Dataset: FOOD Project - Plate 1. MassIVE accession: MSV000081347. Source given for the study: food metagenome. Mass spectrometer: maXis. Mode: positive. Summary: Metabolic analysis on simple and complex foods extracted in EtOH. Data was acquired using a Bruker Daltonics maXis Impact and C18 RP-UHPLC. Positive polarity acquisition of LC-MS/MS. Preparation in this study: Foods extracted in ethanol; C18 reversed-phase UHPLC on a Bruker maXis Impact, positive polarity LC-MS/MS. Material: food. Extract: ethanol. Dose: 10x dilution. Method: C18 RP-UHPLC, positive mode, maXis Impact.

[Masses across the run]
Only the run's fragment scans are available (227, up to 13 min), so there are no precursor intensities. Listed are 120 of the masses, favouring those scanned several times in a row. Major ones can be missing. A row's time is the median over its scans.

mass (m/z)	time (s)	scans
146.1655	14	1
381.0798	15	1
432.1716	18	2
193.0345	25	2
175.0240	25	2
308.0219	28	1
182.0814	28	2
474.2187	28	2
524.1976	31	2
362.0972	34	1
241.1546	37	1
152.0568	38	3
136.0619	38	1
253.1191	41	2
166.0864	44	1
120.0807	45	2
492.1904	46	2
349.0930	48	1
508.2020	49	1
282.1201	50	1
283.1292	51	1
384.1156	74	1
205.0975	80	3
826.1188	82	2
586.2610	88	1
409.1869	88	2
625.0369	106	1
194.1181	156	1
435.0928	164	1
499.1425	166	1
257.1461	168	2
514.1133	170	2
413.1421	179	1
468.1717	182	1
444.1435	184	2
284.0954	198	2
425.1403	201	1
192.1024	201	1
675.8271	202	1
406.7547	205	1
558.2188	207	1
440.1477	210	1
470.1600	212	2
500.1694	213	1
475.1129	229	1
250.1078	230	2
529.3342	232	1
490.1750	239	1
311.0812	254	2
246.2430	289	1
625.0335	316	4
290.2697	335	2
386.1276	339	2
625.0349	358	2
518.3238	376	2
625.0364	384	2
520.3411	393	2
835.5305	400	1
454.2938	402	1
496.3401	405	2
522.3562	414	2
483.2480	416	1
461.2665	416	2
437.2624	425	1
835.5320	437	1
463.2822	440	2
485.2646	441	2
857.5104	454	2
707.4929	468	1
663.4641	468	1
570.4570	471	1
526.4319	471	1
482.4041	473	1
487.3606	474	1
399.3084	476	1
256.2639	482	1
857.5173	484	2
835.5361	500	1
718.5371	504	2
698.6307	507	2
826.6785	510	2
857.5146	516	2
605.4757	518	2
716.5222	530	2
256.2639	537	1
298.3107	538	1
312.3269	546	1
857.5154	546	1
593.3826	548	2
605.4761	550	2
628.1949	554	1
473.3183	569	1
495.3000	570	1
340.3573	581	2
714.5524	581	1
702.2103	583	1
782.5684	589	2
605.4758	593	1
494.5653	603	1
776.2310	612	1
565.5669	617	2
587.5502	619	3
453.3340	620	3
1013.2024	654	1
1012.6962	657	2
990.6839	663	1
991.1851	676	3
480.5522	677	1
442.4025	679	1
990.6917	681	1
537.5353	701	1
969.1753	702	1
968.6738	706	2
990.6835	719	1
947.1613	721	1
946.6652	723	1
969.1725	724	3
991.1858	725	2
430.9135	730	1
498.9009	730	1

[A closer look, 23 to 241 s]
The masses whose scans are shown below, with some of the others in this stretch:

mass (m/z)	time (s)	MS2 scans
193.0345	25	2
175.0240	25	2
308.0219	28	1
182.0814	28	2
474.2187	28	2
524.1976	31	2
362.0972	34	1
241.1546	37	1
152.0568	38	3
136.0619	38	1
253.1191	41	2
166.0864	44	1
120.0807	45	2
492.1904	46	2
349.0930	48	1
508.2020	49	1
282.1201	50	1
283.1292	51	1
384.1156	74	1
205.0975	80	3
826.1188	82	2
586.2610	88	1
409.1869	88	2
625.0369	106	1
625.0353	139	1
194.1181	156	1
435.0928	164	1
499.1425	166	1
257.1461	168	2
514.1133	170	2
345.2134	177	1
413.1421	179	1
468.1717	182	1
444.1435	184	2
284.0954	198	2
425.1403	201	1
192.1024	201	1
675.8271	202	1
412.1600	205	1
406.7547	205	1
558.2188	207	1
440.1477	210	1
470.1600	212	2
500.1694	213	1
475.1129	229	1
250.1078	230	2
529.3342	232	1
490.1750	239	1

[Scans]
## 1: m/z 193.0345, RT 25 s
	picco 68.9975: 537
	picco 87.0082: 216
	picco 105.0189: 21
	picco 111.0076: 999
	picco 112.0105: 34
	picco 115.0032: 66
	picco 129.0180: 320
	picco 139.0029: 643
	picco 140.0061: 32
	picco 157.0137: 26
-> Neutral formula C6H8O7 ([M+H]+); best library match Citric acid, SMILES O=C(O)CC(O)(CC(=O)O)C(=O)O.
Annotated peaks:
  129.0180 = C5H5O4+ (CH2O2 + H2O lost)
  115.0032 = C4H3O4+ (C2H6O3 lost)
  111.0076 = C5H3O3+
  87.0082 = C3H3O3+
  68.9975 = C3HO2+

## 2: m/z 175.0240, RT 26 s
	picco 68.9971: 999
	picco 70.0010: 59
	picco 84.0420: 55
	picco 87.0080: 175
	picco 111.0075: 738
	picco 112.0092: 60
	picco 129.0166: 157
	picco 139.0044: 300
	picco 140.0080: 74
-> Elutes with scan 1, and the two masses fit one molecule, C6H8O7, as [M+H]+ there and [M+H-H2O]+ here. That would make the ion C6H7O6+.
Annotated peaks:
  111.0075 = C5H3O3+ (CH2O2 + H2O lost)
  87.0080 = C3H3O3+ (C3H4O3 lost)
  68.9971 = C3HO2+

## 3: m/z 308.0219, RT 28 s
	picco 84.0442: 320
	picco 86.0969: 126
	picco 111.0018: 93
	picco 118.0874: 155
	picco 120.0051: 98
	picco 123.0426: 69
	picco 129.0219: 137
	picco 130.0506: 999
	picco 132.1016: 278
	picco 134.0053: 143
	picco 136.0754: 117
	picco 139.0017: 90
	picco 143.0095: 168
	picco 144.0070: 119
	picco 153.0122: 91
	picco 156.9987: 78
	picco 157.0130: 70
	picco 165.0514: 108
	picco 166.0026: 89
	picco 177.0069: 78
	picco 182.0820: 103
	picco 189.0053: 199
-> By mass alone: 86.0969 C5H12N+, 84.0442 C4H6NO+. No formula scored well. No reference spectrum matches.

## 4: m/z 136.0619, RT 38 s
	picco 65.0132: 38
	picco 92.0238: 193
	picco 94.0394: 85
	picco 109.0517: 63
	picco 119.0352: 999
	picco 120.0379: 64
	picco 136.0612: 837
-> Ion formula C5H6N5+; adduct and structure open. (p = 1.00). Likely class: Imidazopyrimidines.
Annotated peaks:
  136.0612 = C5H6N5+ (precursor)
  119.0352 = C5H3N4+ (NH3 lost)
  109.0517 = C4H5N4+ (HCN lost)
  94.0394 = C4H4N3+ (CH2N2 lost)
  92.0238 = C4H2N3+ (CH4N2 lost)

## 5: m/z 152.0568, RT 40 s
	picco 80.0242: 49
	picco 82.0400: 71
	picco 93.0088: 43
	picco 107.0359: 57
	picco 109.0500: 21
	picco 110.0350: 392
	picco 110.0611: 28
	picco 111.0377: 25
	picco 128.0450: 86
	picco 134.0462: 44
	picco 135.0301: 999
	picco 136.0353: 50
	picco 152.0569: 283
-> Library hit: guanine; C5H5N5O; [M+H]+; Oc1nc(N)nc2nc[nH]c12. Alternative with the same formula: Isoguanine (Nc1nc(=O)[nH]c2nc[nH]c12).
Annotated peaks:
  152.0569 = C5H6N5O+ (precursor)
  135.0301 = C5H3N4O+ (NH3 lost)
  134.0462 = C5H4N5+ (H2O lost)
  110.0350 = C4H4N3O+ (CH2N2 lost)
  109.0500 = C4H5N4+ (HNCO lost)

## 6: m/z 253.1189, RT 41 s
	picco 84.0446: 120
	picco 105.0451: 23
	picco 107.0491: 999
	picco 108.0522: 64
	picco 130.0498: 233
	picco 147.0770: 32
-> [M+H]+ of C12H16N2O4; a weak lead is NC(CCC(=O)NCc1ccccc1O)C(=O)O or something close to it. (p = 0.51).
Annotated peaks:
  130.0498 = C5H8NO3+
  107.0491 = C7H7O+
  84.0446 = C4H6NO+

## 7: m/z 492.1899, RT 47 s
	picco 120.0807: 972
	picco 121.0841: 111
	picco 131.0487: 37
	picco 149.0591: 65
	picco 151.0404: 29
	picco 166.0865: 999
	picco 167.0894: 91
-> By mass alone: 166.0865 C9H12NO2+, 120.0807 C8H10N+. No formula scored well. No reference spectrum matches.

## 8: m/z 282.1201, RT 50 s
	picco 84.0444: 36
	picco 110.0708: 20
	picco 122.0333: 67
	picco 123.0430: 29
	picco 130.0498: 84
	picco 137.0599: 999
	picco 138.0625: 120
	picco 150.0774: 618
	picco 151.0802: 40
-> Ion formula C11H16N5O4+; adduct and structure open. (p = 1.00).
Annotated peaks:
  150.0774 = C6H8N5+
  137.0599 = C8H9O2+
  130.0498 = C5H8NO3+

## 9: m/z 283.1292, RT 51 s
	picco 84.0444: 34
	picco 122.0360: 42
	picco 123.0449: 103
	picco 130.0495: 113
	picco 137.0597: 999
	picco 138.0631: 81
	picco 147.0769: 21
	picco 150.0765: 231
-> Likely formula C13H18N2O5 ([M+H]+, ion C13H19N2O5+). (p = 0.95).
Candidates for C13H18N2O5 [M+H]+, with the chance of each:
  COc1cc(CNC(CCC(N)=O)C(=O)O)ccc1O: 0.13
  COc1cc(CNC(=O)CCC(N)C(=O)O)ccc1O (in silico): 0.06
  something else: 0.81
Annotated peaks:
  150.0765 = C5H12NO4+
  137.0597 = C8H9O2+
  130.0495 = C5H8NO3+
  123.0449 = C7H7O2+

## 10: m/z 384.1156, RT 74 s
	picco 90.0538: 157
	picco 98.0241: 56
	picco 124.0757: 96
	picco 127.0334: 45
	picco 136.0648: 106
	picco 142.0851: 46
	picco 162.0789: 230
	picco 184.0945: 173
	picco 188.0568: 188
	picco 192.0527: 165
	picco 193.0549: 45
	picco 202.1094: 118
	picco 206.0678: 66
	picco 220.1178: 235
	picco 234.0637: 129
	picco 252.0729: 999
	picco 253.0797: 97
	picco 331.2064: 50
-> Tentative: S-N6-succinyladenosine (C14H17N5O8, [M+H]+), O=C(O)CC(Nc1ncnc2c1ncn2C1OC(CO)C(O)C1O)C(=O)O, or a close isomer.
Annotated peaks:
  252.0729 = C9H10N5O4+
  234.0637 = C11H10N2O4+•
  206.0678 = C8H8N5O2+
  192.0527 = C9H8N2O3+•
  188.0568 = C8H6N5O+
  162.0789 = C9H10N2O+•

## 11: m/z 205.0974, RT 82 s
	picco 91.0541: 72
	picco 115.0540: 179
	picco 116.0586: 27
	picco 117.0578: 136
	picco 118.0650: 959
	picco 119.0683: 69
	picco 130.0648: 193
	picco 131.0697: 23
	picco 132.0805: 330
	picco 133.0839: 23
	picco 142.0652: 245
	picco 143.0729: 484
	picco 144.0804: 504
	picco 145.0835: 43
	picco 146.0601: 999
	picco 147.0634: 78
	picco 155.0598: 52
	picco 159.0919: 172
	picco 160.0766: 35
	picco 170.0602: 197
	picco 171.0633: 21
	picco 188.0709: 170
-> Putatively Tryptophan (C11H12N2O2, [M+H]+): NC(Cc1c[nH]c2ccccc12)C(=O)O.
Annotated peaks:
  188.0709 = C11H10NO2+ (NH3 lost)
  170.0602 = C11H8NO+ (H2O + NH3 lost)
  159.0919 = C10H11N2+ tryptophan immonium
  146.0601 = C9H8NO+ (C2H5NO lost)
  144.0804 = C10H10N+ (CH3NO2 lost)
  143.0729 = C10H9N+•
  142.0652 = C10H8N+ (CH5NO2 lost)
  132.0805 = C9H10N+ from *Cc1c[nH]c2ccccc12
  130.0648 = C9H8N+ indolylmethyl (quinolinium)
  118.0650 = C8H8N+ from *c1c[nH]c2ccccc12
  117.0578 = C8H7N+•
  115.0540 = C9H7+ (C2H6N2O2 lost)
  91.0541 = C7H7+

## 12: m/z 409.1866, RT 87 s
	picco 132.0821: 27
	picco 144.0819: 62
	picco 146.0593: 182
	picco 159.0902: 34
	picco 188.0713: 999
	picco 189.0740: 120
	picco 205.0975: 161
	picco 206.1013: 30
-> Ion formula C22H25N4O4+; adduct and structure open. (p = 0.99).
Annotated peaks:
  205.0975 = C11H13N2O2+
  188.0713 = C11H10NO2+
  146.0593 = C9H8NO+

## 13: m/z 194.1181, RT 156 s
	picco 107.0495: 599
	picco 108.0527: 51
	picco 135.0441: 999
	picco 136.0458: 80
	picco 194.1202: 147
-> Ion formula C11H16NO2+; adduct and structure open. (p = 1.00).
Candidates, with the chance of each:
  (4-carboxyphenyl)methyl-trimethylazanium, C[N+](C)(C)Cc1ccc(C(=O)O)cc1 as [M]+: 0.14
  2-phenyl-2-(trimethylazaniumyl)acetate, C[N+](C)(C)C(C(=O)[O-])c1ccccc1 as [M+H]+: 0.03
  C[N+](C)(C)CC(=O)c1ccc(O)cc1 as [M]+ (in silico): 0.03
  something else: 0.80
Annotated peaks:
  135.0441 = C8H7O2+ (C3H9N lost)
  107.0495 = C7H7O+ (C4H9NO lost)

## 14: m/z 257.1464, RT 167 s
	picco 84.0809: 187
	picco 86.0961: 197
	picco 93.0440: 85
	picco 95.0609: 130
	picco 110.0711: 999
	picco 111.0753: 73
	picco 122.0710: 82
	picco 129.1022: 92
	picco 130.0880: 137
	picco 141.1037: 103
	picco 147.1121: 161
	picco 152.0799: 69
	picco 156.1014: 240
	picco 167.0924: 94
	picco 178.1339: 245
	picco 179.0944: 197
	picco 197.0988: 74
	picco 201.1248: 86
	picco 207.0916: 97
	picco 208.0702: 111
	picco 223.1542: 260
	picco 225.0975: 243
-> By mass alone: 129.1022 C6H13N2O+, 122.0710 C6H8N3+, 110.0711 C5H8N3+, 86.0961 C5H12N+, 84.0809 C5H10N+. No formula scored well. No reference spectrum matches.

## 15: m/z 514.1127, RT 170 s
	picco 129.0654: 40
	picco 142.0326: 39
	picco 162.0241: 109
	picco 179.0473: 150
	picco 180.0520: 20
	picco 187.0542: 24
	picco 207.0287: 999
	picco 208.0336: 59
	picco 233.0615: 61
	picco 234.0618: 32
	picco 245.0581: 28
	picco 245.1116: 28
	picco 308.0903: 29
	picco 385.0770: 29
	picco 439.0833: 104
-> Best ion formula, uncertain: C20H24N3O11S+. (p = 0.66).
Annotated peaks:
  233.0615 = C4H13N2O9+
  207.0287 = C10H7O5+
  162.0241 = C8H6N2S+•

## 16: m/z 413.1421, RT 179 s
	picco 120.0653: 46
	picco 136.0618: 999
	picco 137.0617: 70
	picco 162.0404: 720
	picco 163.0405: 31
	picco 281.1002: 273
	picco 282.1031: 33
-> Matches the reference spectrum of N6-Threonylcarbamoyladenosine. Formula C15H20N6O8, ion [M+H]+, structure CC(O)C(NC(=O)Nc1ncnc2c1ncn2C1OC(CO)C(O)C1O)C(=O)O.
Annotated peaks:
  281.1002 = C10H13N6O4+ from *n1cnc2c(NC(=O)NC(C(=O)O)C(C)O)ncnc21
  136.0618 = C5H6N5+ protonated adenine
  120.0653 = C4H10NO3+ from *NC(C(=O)O)C(C)O

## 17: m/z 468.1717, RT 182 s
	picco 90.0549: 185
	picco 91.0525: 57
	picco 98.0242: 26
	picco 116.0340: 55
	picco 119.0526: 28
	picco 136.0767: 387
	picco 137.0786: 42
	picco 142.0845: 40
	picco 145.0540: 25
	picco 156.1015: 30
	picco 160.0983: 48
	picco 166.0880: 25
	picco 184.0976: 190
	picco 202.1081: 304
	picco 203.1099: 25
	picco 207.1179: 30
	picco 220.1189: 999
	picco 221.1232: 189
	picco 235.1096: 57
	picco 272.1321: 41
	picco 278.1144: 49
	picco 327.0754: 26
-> By mass alone: 116.0340 C4H6NO3+, 90.0549 C3H8NO2+. No formula scored well. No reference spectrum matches.

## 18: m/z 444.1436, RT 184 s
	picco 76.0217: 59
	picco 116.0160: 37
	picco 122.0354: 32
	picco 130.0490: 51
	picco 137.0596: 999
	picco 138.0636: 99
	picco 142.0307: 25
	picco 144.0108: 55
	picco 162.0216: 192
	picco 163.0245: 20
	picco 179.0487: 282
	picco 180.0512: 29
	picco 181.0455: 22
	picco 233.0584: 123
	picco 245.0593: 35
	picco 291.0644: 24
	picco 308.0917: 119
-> Level 2: C18H25N3O8S | [M+H]+ | COc1cc(CNC(CCC(=O)NC(CS)C(=O)NCC(=O)O)C(=O)O)ccc1O.
Annotated peaks:
  308.0917 = C10H18N3O6S+ from *NC(CCC(=O)NC(CS)C(=O)NCC(=O)O)C(=O)O
  291.0644 = C10H15N2O6S+ from *C(CCC(=O)NC(CS)C(=O)NCC(=O)O)C(=O)O
  162.0216 = C5H8NO3S+ from *C(CS)C(=O)NCC(=O)O
  144.0108 = C5H6NO2S+
  137.0596 = C8H9O2+ from *Cc1ccc(O)c(OC)c1
  130.0490 = C5H8NO3+
  122.0354 = C5H4N3O+
  116.0160 = C4H6NOS+
  76.0217 = C2H6NS+

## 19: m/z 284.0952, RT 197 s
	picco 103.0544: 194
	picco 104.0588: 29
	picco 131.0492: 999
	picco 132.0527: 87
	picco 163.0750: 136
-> Ion formula C13H18NO4S+; adduct and structure open. (p = 1.00). Likely class: Carboxylic acids and derivatives.
Annotated peaks:
  163.0750 = C10H11O2+
  131.0492 = C9H7O+
  103.0544 = C8H7+

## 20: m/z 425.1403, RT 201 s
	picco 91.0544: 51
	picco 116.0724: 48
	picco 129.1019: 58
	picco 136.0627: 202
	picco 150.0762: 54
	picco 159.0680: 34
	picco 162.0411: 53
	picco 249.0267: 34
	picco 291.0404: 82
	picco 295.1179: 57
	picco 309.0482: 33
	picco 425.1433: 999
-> By mass alone: 162.0411 C6H4N5O+, 150.0762 C5H12NO4+, 129.1019 C6H13N2O+, 91.0544 C7H7+. No formula scored well. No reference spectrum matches.

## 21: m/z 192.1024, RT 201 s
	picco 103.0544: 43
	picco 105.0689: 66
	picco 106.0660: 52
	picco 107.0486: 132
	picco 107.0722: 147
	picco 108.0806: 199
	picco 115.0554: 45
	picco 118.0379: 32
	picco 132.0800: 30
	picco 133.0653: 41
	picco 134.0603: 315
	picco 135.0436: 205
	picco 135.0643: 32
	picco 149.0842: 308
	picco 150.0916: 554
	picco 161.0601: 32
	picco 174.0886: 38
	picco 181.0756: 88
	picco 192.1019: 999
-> Ion formula C11H14NO2+; adduct and structure open. (p = 1.00).
Annotated peaks:
  192.1019 = C11H14NO2+ (precursor)
  161.0601 = C10H9O2+ (CH5N lost)
  150.0916 = C9H12NO+ (C2H2O lost)
  149.0842 = C9H11NO+•
  135.0436 = C8H7O2+ (C3H7N lost)
  134.0603 = C8H8NO+ (C3H6O lost)
  133.0653 = C9H9O+ (C2H5NO lost)
  132.0800 = C9H10N+ (C2H4O2 lost)
  108.0806 = C7H10N+ (C4H4O2 lost)
  107.0722 = C7H9N+•
  107.0486 = C7H7O+ (C4H7NO lost)
  106.0660 = C7H8N+ (C4H6O2 lost)
  105.0689 = C8H9+ (C3H5NO2 lost)
  103.0544 = C8H7+ (C3H7NO2 lost)

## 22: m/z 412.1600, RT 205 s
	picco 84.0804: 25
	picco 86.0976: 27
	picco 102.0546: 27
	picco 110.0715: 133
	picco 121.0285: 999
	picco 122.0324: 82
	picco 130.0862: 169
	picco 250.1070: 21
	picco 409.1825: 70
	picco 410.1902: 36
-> By mass alone: 130.0862 C6H12NO2+, 110.0715 C5H8N3+. No formula scored well. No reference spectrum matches.

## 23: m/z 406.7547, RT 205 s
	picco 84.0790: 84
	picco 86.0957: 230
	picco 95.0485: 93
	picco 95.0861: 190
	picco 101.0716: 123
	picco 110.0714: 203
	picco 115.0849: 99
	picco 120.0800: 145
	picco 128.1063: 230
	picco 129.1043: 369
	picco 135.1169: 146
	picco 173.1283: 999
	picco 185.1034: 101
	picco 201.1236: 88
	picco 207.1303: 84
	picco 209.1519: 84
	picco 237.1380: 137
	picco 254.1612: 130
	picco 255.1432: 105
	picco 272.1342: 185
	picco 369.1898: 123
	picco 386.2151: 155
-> By mass alone: 173.1283 C8H17N2O2+, 135.1169 C10H15+, 110.0714 C5H8N3+, 101.0716 C4H9N2O+, 95.0861 C7H11+. No formula scored well. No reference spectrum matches.

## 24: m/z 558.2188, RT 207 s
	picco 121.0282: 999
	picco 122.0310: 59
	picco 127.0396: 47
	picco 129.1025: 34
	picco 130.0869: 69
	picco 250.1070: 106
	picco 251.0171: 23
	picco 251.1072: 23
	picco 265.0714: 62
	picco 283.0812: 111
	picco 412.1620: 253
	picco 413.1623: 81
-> Ion formula C25H36NO13+; adduct and structure open. (p = 0.98). Likely class: Organooxygen compounds.
Annotated peaks:
  283.0812 = C13H15O7+
  265.0714 = C13H13O6+
  250.1070 = C13H16NO4+
  130.0869 = C6H12NO2+
  127.0396 = C6H7O3+
  121.0282 = C7H5O2+

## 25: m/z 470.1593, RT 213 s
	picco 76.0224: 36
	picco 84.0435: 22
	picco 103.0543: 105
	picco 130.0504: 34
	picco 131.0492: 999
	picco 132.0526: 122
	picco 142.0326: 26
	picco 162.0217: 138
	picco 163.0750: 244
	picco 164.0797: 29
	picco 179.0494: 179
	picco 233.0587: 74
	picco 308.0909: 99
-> Likely formula C20H27N3O8S ([M+H]+, ion C20H28N3O8S+). (p = 0.99). Likely class: Carboxylic acids and derivatives.
Candidates for C20H27N3O8S [M+H]+, with the chance of each:
  COc1cc(C=CCSCC(NC(=O)CCC(N)C(=O)O)C(=O)NCC(=O)O)ccc1O: 0.23
  COc1cc(C=CCNC(CCC(=O)NC(CS)C(=O)NCC(=O)O)C(=O)O)ccc1O (in silico): 0.05
  something else: 0.72
Annotated peaks:
  163.0750 = C10H11O2+
  162.0217 = C5H8NO3S+
  131.0492 = C9H7O+
  103.0543 = C8H7+

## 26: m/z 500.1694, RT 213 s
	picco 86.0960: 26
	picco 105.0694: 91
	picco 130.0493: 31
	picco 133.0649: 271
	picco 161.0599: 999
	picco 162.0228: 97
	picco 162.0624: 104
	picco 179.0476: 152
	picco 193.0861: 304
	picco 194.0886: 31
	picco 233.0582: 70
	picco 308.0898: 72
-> Likely formula C21H29N3O9S ([M+H]+, ion C21H30N3O9S+). (p = 0.99). Likely class: Carboxylic acids and derivatives.
Candidates for C21H29N3O9S [M+H]+, with the chance of each:
  S-sinapylglutathione, COc1cc(C=CCSCC(NC(=O)CCC(N)C(=O)O)C(=O)NCC(=O)O)cc(OC)c1O: 0.43
  sinapyl-glutathione, COc1cc(C=CCNC(CCC(=O)NC(CS)C(=O)NCC(=O)O)C(=O)O)cc(OC)c1O: 0.06
  something else: 0.51
Annotated peaks:
  308.0898 = C10H18N3O6S+
  193.0861 = C11H13O3+
  162.0228 = C5H8NO3S+
  161.0599 = C10H9O2+
  133.0649 = C9H9O+
  105.0694 = C8H9+

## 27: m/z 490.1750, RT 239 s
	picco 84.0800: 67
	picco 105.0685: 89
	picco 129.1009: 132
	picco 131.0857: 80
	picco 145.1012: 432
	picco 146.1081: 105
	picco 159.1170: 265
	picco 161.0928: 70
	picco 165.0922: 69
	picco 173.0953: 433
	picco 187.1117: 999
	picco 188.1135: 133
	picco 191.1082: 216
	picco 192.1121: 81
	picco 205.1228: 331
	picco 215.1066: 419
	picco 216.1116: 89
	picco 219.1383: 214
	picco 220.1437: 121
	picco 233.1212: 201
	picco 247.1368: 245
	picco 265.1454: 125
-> Best ion formula, uncertain: C21H32NO10S+. (p = 0.54).
Annotated peaks:
  265.1454 = C18H19NO+•
  247.1368 = C12H23O3S+
  233.1212 = C11H21O3S+
  219.1383 = C14H19O2+
  215.1066 = C14H15O2+
  205.1228 = C13H17O2+
  187.1117 = C13H15O+
  173.0953 = C12H13O+
  159.1170 = C12H15+
  146.1081 = C11H14+•
  145.1012 = C11H13+
  131.0857 = C10H11+
  84.0800 = C5H10N+

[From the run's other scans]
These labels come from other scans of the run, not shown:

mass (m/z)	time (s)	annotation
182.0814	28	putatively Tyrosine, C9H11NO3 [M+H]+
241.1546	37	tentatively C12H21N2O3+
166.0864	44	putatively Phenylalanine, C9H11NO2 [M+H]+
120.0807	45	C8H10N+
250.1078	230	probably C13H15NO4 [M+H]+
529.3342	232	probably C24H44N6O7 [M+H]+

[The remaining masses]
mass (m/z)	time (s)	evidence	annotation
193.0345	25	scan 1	putatively Citric acid, C6H8O7 [M+H]+
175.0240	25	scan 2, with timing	probably [M+H-H2O]+ of the molecule that gives 193.0345 (putatively Citric acid)
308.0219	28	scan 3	not assigned
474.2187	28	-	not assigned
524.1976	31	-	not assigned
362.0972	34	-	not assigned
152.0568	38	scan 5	putatively guanine or an isomer, C5H5N5O [M+H]+
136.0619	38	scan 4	C5H6N5+
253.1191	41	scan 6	tentatively NC(CCC(=O)NCc1ccccc1O)C(=O)O or an isomer, C12H16N2O4 [M+H]+
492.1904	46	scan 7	not assigned
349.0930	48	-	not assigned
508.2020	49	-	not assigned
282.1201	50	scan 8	C11H16N5O4+
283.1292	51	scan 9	probably C13H18N2O5 [M+H]+
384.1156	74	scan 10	tentatively S-N6-succinyladenosine or an isomer, C14H17N5O8 [M+H]+
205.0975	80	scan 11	putatively Tryptophan, C11H12N2O2 [M+H]+
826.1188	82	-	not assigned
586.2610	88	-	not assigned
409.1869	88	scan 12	C22H25N4O4+
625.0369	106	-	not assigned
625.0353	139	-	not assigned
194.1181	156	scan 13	C11H16NO2+
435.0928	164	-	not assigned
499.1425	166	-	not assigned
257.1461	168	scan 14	not assigned
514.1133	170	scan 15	tentatively C20H24N3O11S+
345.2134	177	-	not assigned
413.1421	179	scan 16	putatively N6-Threonylcarbamoyladenosine, C15H20N6O8 [M+H]+
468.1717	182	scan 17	not assigned
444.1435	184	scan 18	putatively COc1cc(CNC(CCC(=O)NC(CS)C(=O)NCC(=O)O)C(=O)O)ccc1O, C18H25N3O8S [M+H]+
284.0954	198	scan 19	C13H18NO4S+
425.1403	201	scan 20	not assigned
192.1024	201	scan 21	C11H14NO2+
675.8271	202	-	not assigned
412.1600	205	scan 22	not assigned
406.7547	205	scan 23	not assigned
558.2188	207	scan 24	C25H36NO13+
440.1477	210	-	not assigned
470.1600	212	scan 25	probably C20H27N3O8S [M+H]+
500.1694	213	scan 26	probably C21H29N3O9S [M+H]+
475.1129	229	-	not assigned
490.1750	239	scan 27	tentatively C21H32NO10S+

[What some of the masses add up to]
- At 25 s, 2 masses probably come from one molecule, putatively Citric acid (C6H8O7): 193.0345 [M+H]+ and 175.0240 [M+H-H2O]+.